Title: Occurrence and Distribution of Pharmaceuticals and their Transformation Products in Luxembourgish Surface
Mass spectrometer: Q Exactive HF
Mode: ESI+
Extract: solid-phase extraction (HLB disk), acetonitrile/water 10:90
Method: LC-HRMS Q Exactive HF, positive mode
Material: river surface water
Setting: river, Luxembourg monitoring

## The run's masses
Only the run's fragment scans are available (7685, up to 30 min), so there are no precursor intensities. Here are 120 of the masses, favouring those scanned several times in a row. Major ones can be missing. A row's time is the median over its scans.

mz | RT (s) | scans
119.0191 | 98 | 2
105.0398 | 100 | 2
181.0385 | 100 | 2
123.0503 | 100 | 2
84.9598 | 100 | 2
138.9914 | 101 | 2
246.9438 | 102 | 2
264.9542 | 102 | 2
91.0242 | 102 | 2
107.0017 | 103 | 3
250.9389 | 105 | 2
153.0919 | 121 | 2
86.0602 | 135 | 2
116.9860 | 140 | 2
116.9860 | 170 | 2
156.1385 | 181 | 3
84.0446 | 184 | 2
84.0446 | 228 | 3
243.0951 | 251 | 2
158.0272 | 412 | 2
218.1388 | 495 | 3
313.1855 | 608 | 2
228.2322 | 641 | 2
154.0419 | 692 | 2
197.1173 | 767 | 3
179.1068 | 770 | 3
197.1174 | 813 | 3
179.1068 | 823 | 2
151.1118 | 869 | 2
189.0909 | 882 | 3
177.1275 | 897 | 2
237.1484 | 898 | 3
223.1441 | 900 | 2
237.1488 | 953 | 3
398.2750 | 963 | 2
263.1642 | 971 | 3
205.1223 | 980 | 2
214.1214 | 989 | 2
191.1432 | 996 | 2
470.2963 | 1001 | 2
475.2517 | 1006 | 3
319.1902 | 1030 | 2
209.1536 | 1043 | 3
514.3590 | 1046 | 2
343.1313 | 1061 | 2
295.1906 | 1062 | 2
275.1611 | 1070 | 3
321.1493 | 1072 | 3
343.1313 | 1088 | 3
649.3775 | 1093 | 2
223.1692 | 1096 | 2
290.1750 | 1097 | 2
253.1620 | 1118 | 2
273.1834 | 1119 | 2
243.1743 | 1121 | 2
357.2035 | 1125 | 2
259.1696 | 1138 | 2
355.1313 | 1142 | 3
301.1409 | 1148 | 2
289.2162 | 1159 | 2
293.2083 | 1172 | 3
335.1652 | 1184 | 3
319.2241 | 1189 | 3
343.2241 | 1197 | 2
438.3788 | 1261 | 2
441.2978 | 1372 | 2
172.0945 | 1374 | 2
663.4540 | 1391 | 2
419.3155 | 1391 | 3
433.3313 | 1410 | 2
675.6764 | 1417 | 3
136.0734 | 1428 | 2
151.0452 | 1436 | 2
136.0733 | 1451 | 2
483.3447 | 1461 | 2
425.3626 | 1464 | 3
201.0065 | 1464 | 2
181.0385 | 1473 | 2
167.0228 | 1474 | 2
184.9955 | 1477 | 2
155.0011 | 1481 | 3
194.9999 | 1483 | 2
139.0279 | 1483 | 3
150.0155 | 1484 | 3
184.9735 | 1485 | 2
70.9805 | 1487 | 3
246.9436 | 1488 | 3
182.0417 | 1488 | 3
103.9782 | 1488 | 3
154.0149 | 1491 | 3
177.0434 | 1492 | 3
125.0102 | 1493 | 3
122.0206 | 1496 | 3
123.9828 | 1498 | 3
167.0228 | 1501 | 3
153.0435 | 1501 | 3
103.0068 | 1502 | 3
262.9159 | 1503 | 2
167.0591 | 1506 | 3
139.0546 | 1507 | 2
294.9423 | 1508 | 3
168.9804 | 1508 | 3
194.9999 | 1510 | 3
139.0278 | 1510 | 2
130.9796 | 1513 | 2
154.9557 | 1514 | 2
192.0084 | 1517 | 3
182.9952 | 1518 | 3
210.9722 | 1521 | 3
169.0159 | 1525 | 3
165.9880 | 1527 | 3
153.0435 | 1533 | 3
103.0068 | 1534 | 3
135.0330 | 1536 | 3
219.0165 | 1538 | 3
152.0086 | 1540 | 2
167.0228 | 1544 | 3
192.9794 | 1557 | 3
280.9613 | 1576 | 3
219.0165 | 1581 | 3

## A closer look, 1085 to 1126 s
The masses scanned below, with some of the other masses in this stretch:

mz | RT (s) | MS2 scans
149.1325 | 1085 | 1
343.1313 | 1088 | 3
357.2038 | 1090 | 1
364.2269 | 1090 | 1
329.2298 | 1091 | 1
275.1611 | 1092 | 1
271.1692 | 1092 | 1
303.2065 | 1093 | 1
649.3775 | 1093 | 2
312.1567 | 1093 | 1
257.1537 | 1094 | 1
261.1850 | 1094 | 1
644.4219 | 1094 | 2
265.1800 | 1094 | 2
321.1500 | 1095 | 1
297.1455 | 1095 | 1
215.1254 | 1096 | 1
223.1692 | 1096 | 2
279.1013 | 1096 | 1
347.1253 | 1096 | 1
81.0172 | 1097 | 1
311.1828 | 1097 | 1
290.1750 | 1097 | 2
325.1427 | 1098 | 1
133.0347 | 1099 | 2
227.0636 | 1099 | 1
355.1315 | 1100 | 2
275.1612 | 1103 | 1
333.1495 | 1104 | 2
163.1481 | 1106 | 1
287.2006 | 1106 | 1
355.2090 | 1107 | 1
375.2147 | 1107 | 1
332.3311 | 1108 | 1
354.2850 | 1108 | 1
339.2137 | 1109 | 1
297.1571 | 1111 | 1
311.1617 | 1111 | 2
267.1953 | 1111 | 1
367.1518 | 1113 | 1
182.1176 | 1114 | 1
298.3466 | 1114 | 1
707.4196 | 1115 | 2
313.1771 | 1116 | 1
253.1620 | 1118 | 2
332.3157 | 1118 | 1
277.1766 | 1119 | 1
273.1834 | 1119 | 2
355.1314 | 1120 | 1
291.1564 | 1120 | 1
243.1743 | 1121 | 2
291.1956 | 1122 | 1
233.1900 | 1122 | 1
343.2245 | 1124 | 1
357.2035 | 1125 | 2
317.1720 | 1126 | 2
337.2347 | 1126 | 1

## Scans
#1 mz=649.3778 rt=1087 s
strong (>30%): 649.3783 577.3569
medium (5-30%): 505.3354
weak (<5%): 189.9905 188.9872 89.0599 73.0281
Likely formula C30H58O13 ([M+Na]+, ion C30H58NaO13+).
Possible structures for C30H58O13 [M+Na]+ (probability):
  CCCCCCCCC(=O)OCCOCCOCCOCCOCCOCCOCCOCCOCCOCCC(=O)O, p=0.12
  something else, p=0.88
Peak formulas, by exact mass:
  649.3783 C30H58NaO13+ precursor
  505.3354 C24H50NaO9+
  73.0281 C3H5O2+

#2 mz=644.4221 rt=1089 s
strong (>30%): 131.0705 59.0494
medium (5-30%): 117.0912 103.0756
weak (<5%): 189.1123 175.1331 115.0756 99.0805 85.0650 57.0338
Elutes with scan 1, and the two masses fit one molecule, C30H58O13, as [M+Na]+ there and [M+NH4]+ here. That would make the ion C30H62NO13+.
Peak formulas, by exact mass:
  131.0705 C6H11O3+
  117.0912 C6H13O2+
  103.0756 C5H11O2+
  59.0494 C3H7O+

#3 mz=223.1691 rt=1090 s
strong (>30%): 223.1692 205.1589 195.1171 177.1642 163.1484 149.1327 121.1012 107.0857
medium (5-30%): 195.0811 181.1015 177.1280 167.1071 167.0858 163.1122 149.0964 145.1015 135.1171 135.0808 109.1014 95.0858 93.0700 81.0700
Likely formula C14H22O2 ([M+H]+, ion C14H23O2+).
Peak formulas, by exact mass:
  223.1692 C14H23O2+ precursor
  205.1589 C14H21O+ (H2O lost)
  177.1642 C13H21+ (CH2O2 lost)
  177.1280 C12H17O+ (C2H6O lost)
  167.1071 C10H15O2+ (C4H8 lost)
  163.1484 C12H19+ (C2H4O2 lost)
  163.1122 C11H15O+ (C3H8O lost)
  149.1327 C11H17+ (C3H6O2 lost)
  149.0964 C10H13O+ (C4H10O lost)
  145.1015 C11H13+
  135.1171 C10H15+ (C4H8O2 lost)
  135.0808 C9H11O+ (C5H12O lost)
  121.1012 C9H13+
  109.1014 C8H13+
  107.0857 C8H11+
  95.0858 C7H11+
  93.0700 C7H9+
  81.0700 C6H9+

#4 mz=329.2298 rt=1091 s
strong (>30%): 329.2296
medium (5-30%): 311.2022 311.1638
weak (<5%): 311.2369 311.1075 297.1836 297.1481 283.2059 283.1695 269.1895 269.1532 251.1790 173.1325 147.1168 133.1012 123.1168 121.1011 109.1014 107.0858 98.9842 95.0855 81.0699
Tentative composition C16H34NaO5+. Another ion of the same compound would help confirm this.

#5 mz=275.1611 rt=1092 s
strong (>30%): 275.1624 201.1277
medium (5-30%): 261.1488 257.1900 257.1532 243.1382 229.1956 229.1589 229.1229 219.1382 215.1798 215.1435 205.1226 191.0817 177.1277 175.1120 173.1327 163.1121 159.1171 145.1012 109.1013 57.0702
Tentative composition C15H24NaO3+. Another ion of the same compound would help confirm this.
Peak formulas, by exact mass:
  275.1624 C15H24NaO3+ precursor
  219.1382 C14H19O2+
  215.1435 C15H19O+
  205.1226 C13H17O2+
  201.1277 C14H17O+
  177.1277 C12H17O+ (C3H7NaO2 lost)
  175.1120 C12H15O+
  173.1327 C13H17+
  163.1121 C11H15O+
  159.1171 C12H15+
  145.1012 C11H13+
  109.1013 C8H13+
  57.0702 C4H9+

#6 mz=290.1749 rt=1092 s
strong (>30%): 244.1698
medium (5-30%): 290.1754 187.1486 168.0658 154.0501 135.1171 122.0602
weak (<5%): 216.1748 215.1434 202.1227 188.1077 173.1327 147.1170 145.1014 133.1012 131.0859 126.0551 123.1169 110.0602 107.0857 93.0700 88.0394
The ion is C17H24NO3+.
Peak formulas, by exact mass:
  290.1754 C17H24NO3+ precursor
  244.1698 C16H22NO+ (CH2O2 lost)
  216.1748 C15H22N+ (C2H2O3 lost)
  215.1434 C15H19O+ (C2H5NO2 lost)
  202.1227 C13H16NO+ (C4H8O2 lost)
  187.1486 C14H19+
  168.0658 C8H10NO3+
  154.0501 C7H8NO3+
  135.1171 C10H15+
  122.0602 C7H8NO+

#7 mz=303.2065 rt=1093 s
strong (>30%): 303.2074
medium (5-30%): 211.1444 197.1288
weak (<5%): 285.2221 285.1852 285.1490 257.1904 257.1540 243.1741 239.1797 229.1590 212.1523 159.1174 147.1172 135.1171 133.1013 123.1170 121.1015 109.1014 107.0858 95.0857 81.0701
Small ions: 133.1013 C10H13+, 121.1015 C9H13+, 109.1014 C8H13+, 95.0857 C7H11+. Formula candidates: C18H27N2O2+ 0.30.

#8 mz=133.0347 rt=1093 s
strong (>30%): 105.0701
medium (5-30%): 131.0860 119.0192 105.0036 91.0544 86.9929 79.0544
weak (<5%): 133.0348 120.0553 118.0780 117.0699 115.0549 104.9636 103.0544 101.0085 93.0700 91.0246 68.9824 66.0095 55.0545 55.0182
Probably not a sample metabolite as such: magnesium adduct ion, MgC3H9O4+. A better scan would help confirm this.

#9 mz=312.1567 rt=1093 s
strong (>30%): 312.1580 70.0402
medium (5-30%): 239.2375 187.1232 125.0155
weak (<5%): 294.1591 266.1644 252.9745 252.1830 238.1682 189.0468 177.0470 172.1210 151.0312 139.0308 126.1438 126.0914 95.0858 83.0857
The ion is C17H23NNaO3+. Another ion of the same compound would help confirm this.

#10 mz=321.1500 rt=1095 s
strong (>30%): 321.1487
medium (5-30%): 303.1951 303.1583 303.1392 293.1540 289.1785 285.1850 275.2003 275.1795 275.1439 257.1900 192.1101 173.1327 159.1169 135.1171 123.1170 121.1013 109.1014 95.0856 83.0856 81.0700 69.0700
Precursor loses H2O to 303.1392, CH2O2 to 275.1439. Small ions: 173.1327 C13H17+, 159.1169 C12H15+, 135.1171 C10H15+, 123.1170 C9H15+, 121.1013 C9H13+, 109.1014 C8H13+, 95.0856 C7H11+, 83.0856 C6H11+, 81.0700 C6H9+, 69.0700 C5H9+.

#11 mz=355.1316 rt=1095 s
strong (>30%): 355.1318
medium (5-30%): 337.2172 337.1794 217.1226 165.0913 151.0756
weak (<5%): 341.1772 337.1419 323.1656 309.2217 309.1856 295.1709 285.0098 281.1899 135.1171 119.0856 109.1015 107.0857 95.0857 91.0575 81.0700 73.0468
Small ions: 135.1171 C10H15+, 119.0856 C9H11+, 109.1015 C8H13+, 107.0857 C8H11+, 95.0857 C7H11+, 81.0700 C6H9+. Formula candidates: C24H19O3+ 0.38; C16H23N2O5S+ 0.14.

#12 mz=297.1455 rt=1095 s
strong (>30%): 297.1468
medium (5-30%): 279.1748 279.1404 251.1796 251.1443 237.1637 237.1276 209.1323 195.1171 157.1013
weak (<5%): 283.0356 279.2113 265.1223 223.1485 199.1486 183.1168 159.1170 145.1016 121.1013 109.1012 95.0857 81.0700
Tentative composition C17H22NaO3+. May be an in-source fragment.

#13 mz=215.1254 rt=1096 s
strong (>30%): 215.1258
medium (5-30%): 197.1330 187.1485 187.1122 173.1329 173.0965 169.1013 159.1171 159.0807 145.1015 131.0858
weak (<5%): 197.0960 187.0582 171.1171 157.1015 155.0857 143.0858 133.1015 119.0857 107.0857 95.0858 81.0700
Not annotated.

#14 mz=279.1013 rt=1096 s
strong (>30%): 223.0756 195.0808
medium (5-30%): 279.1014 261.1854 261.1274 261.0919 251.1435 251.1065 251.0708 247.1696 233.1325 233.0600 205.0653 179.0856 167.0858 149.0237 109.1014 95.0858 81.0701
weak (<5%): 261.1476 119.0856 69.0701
Likely formula C18H14O3 ([M+H]+, ion C18H15O3+).
Possible structures (probability):
  2-ethoxy-3-phenylnaphthalene-1,4-dione, CCOC1=C(c2ccccc2)C(=O)c2ccccc2C1=O as [M+H]+, p=0.49
  2-ethoxy-6-phenylnaphthalene-1,4-dione, CCOC1=CC(=O)c2cc(-c3ccccc3)ccc2C1=O as [M+H]+, p=0.07
  ethyl 2-[3-(2-hydroxyphenyl)prop-2-enoyl]benzoate, CCOC(=O)c1ccccc1C(=O)C=Cc1ccccc1O as [M+H-H2O]+, p=0.04
  CCOC1=C(c2ccccc2)C(=O)C(=O)c2ccccc21 as [M+H]+ (in silico), p=0.03
  something else, p=0.37
Peak formulas, by exact mass:
  279.1014 C18H15O3+ precursor
  261.0919 C18H13O2+ (H2O lost)
  251.1065 C17H15O2+ (CO lost)
  251.0708 C16H11O3+ (C2H4 lost)
  233.0600 C16H9O2+ (C2H6O lost)
  223.0756 C15H11O2+ (C3H4O lost)
  205.0653 C15H9O+ (C3H6O2 lost)
  195.0808 C14H11O+ (C4H4O2 lost)
  179.0856 C14H11+
  167.0858 C13H11+
  149.0237 C8H5O3+
  81.0701 C6H9+

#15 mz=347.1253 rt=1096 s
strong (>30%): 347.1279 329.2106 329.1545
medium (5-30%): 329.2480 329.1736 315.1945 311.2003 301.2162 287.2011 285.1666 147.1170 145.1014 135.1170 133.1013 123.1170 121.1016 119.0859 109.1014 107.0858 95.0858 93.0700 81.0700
Tentative composition C20H20NaO4+. Another ion of the same compound would help confirm this.
Peak formulas, by exact mass:
  347.1279 C20H20NaO4+ precursor
  147.1170 C11H15+
  145.1014 C11H13+
  135.1170 C10H15+
  133.1013 C10H13+
  123.1170 C9H15+
  121.1016 C9H13+
  119.0859 C9H11+
  109.1014 C8H13+
  107.0858 C8H11+
  95.0858 C7H11+
  93.0700 C7H9+
  81.0700 C6H9+

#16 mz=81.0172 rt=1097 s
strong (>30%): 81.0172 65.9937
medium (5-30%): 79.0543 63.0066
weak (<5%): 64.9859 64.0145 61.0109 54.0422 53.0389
Precursor loses H2O to 63.0066.

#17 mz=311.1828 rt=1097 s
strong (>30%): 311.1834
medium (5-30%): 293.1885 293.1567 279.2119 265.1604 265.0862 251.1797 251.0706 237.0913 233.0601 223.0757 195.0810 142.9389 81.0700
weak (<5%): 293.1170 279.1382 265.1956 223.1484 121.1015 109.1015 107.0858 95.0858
Small ions: 121.1015 C9H13+, 109.1015 C8H13+, 107.0858 C8H11+, 95.0858 C7H11+, 81.0700 C6H9+.

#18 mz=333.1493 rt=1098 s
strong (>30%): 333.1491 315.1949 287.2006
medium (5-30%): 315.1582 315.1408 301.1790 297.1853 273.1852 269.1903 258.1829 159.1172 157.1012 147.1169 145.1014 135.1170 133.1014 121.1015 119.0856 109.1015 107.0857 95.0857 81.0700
Small ions: 159.1172 C12H15+, 157.1012 C12H13+, 147.1169 C11H15+, 145.1014 C11H13+, 135.1170 C10H15+, 133.1014 C10H13+, 121.1015 C9H13+, 119.0856 C9H11+, 109.1015 C8H13+, 107.0857 C8H11+, 95.0857 C7H11+, 81.0700 C6H9+.

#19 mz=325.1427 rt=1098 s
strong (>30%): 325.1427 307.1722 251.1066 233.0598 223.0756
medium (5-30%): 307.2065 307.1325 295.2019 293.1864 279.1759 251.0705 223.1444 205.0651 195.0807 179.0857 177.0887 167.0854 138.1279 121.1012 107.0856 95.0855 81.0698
The ion is C20H21O4+. A better scan would help confirm this.

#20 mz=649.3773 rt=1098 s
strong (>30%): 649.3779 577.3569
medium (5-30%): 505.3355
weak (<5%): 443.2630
Tentative composition C30H58NaO13+.
Peak formulas, by exact mass:
  649.3779 C30H58NaO13+ precursor
  505.3355 C24H50NaO9+

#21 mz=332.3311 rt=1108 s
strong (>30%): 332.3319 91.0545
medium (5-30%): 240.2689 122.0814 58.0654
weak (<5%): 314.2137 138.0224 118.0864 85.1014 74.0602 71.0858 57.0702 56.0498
The ion is C23H42N+. Likely class: Benzene and substituted derivatives.
Peak formulas, by exact mass:
  332.3319 C23H42N+ precursor
  240.2689 C16H34N+ (C7H8 lost)
  91.0545 C7H7+
  71.0858 C5H11+
  58.0654 C3H8N+
  57.0702 C4H9+
  56.0498 C3H6N+

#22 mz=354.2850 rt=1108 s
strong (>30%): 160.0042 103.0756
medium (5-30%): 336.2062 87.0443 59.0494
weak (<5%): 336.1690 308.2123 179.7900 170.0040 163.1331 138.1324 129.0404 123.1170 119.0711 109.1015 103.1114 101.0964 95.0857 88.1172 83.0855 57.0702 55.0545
Likely formula C17H36O6 ([M+NH4]+, ion C17H40NO6+). Likely class: Organooxygen compounds. A better scan would help confirm this.
Possible structures for C17H36O6 [M+NH4]+ (probability):
  CCCCOCCOCCOCOCCOCCOCCCC, p=0.38
  something else, p=0.62
Peak formulas, by exact mass:
  163.1331 C8H19O3+
  103.0756 C5H11O2+
  87.0443 C4H7O2+
  59.0494 C3H7O+

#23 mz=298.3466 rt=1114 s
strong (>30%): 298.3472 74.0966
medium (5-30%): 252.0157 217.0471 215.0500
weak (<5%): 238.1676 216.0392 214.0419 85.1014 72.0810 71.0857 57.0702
The ion is C20H44N+.
Peak formulas, by exact mass:
  298.3472 C20H44N+ precursor
  85.1014 C6H13+
  74.0966 C4H12N+
  71.0857 C5H11+
  57.0702 C4H9+

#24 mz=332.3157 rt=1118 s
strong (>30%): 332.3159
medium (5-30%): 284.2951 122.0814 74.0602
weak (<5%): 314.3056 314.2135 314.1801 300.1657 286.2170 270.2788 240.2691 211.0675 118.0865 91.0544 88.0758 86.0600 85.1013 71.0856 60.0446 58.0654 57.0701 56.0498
The ion is C19H42NO3+. Likely class: Organonitrogen compounds.
Peak formulas, by exact mass:
  332.3159 C19H42NO3+ precursor
  314.3056 C19H40NO2+ (H2O lost)
  284.2951 C18H38NO+ (CH4O2 lost)
  240.2691 C16H34N+ (C3H8O3 lost)
  122.0814 C4H12NO3+
  118.0865 C5H12NO2+
  91.0544 C7H7+
  88.0758 C4H10NO+
  86.0600 C4H8NO+
  85.1013 C6H13+
  74.0602 C3H8NO+
  71.0856 C5H11+
  60.0446 C2H6NO+
  58.0654 C3H8N+
  57.0701 C4H9+
  56.0498 C3H6N+

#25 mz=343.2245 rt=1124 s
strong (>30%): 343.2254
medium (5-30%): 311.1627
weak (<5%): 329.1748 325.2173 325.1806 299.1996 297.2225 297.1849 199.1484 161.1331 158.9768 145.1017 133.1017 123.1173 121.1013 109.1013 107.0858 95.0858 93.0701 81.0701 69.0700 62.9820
Tentative composition C20H32NaO3+.
Peak formulas, by exact mass:
  343.2254 C20H32NaO3+ precursor
  299.1996 C18H28NaO2+ (C2H4O lost)
  199.1484 C15H19+
  161.1331 C12H17+
  145.1017 C11H13+
  133.1017 C10H13+
  123.1173 C9H15+
  121.1013 C9H13+
  109.1013 C8H13+
  107.0858 C8H11+
  95.0858 C7H11+
  93.0701 C7H9+
  81.0701 C6H9+
  69.0700 C5H9+

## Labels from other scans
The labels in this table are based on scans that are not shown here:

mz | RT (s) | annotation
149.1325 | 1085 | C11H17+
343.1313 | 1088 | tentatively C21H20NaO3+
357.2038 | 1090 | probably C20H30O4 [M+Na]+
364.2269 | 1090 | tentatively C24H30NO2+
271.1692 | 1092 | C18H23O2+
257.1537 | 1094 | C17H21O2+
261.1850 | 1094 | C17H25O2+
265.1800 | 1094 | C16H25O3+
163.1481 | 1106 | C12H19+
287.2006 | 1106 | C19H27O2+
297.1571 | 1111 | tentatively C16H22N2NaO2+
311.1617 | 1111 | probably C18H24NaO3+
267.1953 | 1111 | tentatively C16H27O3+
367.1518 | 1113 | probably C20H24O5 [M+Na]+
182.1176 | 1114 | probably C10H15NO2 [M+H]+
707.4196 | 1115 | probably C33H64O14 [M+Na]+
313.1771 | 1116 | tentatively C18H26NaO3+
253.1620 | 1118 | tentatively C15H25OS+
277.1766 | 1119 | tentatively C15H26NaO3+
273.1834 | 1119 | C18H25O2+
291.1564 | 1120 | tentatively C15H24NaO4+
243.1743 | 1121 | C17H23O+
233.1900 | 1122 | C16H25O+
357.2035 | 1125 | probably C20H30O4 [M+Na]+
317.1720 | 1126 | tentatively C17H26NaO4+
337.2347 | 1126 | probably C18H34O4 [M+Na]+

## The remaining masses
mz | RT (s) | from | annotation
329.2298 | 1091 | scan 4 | tentatively C16H34NaO5+
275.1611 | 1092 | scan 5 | tentatively C15H24NaO3+
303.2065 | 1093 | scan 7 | no label
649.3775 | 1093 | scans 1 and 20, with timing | probably [M+Na]+ of the molecule that gives 644.4219 (C30H58O13)
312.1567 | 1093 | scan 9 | probably C17H23NNaO3+
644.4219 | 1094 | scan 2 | probably C30H58O13 [M+NH4]+
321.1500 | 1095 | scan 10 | no label
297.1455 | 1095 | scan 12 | tentatively C17H22NaO3+
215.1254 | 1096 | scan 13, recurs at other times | no label (perhaps background, or a peak's tail)
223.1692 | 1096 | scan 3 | probably C14H22O2 [M+H]+
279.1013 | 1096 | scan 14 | probably C18H14O3 [M+H]+
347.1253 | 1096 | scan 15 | tentatively C20H20NaO4+
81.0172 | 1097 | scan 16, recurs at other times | no label (perhaps background, or a peak's tail)
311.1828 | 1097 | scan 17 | no label
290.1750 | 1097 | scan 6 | C17H24NO3+
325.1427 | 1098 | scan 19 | probably C20H21O4+
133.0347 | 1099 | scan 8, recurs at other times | probably a magnesium adduct ion (perhaps background, or a peak's tail)
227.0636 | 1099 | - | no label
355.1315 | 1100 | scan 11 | no label
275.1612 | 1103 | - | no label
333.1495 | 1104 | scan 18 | no label
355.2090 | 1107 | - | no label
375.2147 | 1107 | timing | probably [M+K]+ of the molecule that gives 354.2850 (C17H36O6)
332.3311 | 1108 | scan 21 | C23H42N+
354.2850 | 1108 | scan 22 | probably C17H36O6 [M+NH4]+
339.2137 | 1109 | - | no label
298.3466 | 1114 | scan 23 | C20H44N+
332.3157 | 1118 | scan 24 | C19H42NO3+
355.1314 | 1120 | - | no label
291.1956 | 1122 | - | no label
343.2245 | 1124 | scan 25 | tentatively C20H32NaO3+

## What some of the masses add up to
- At 1094 s, 2 masses probably come from one molecule, C30H58O13: 644.4219 [M+NH4]+ and 649.3775 [M+Na]+.
- At 1108 s, 2 masses probably come from one molecule, C17H36O6: 354.2850 [M+NH4]+ and 375.2147 [M+K]+.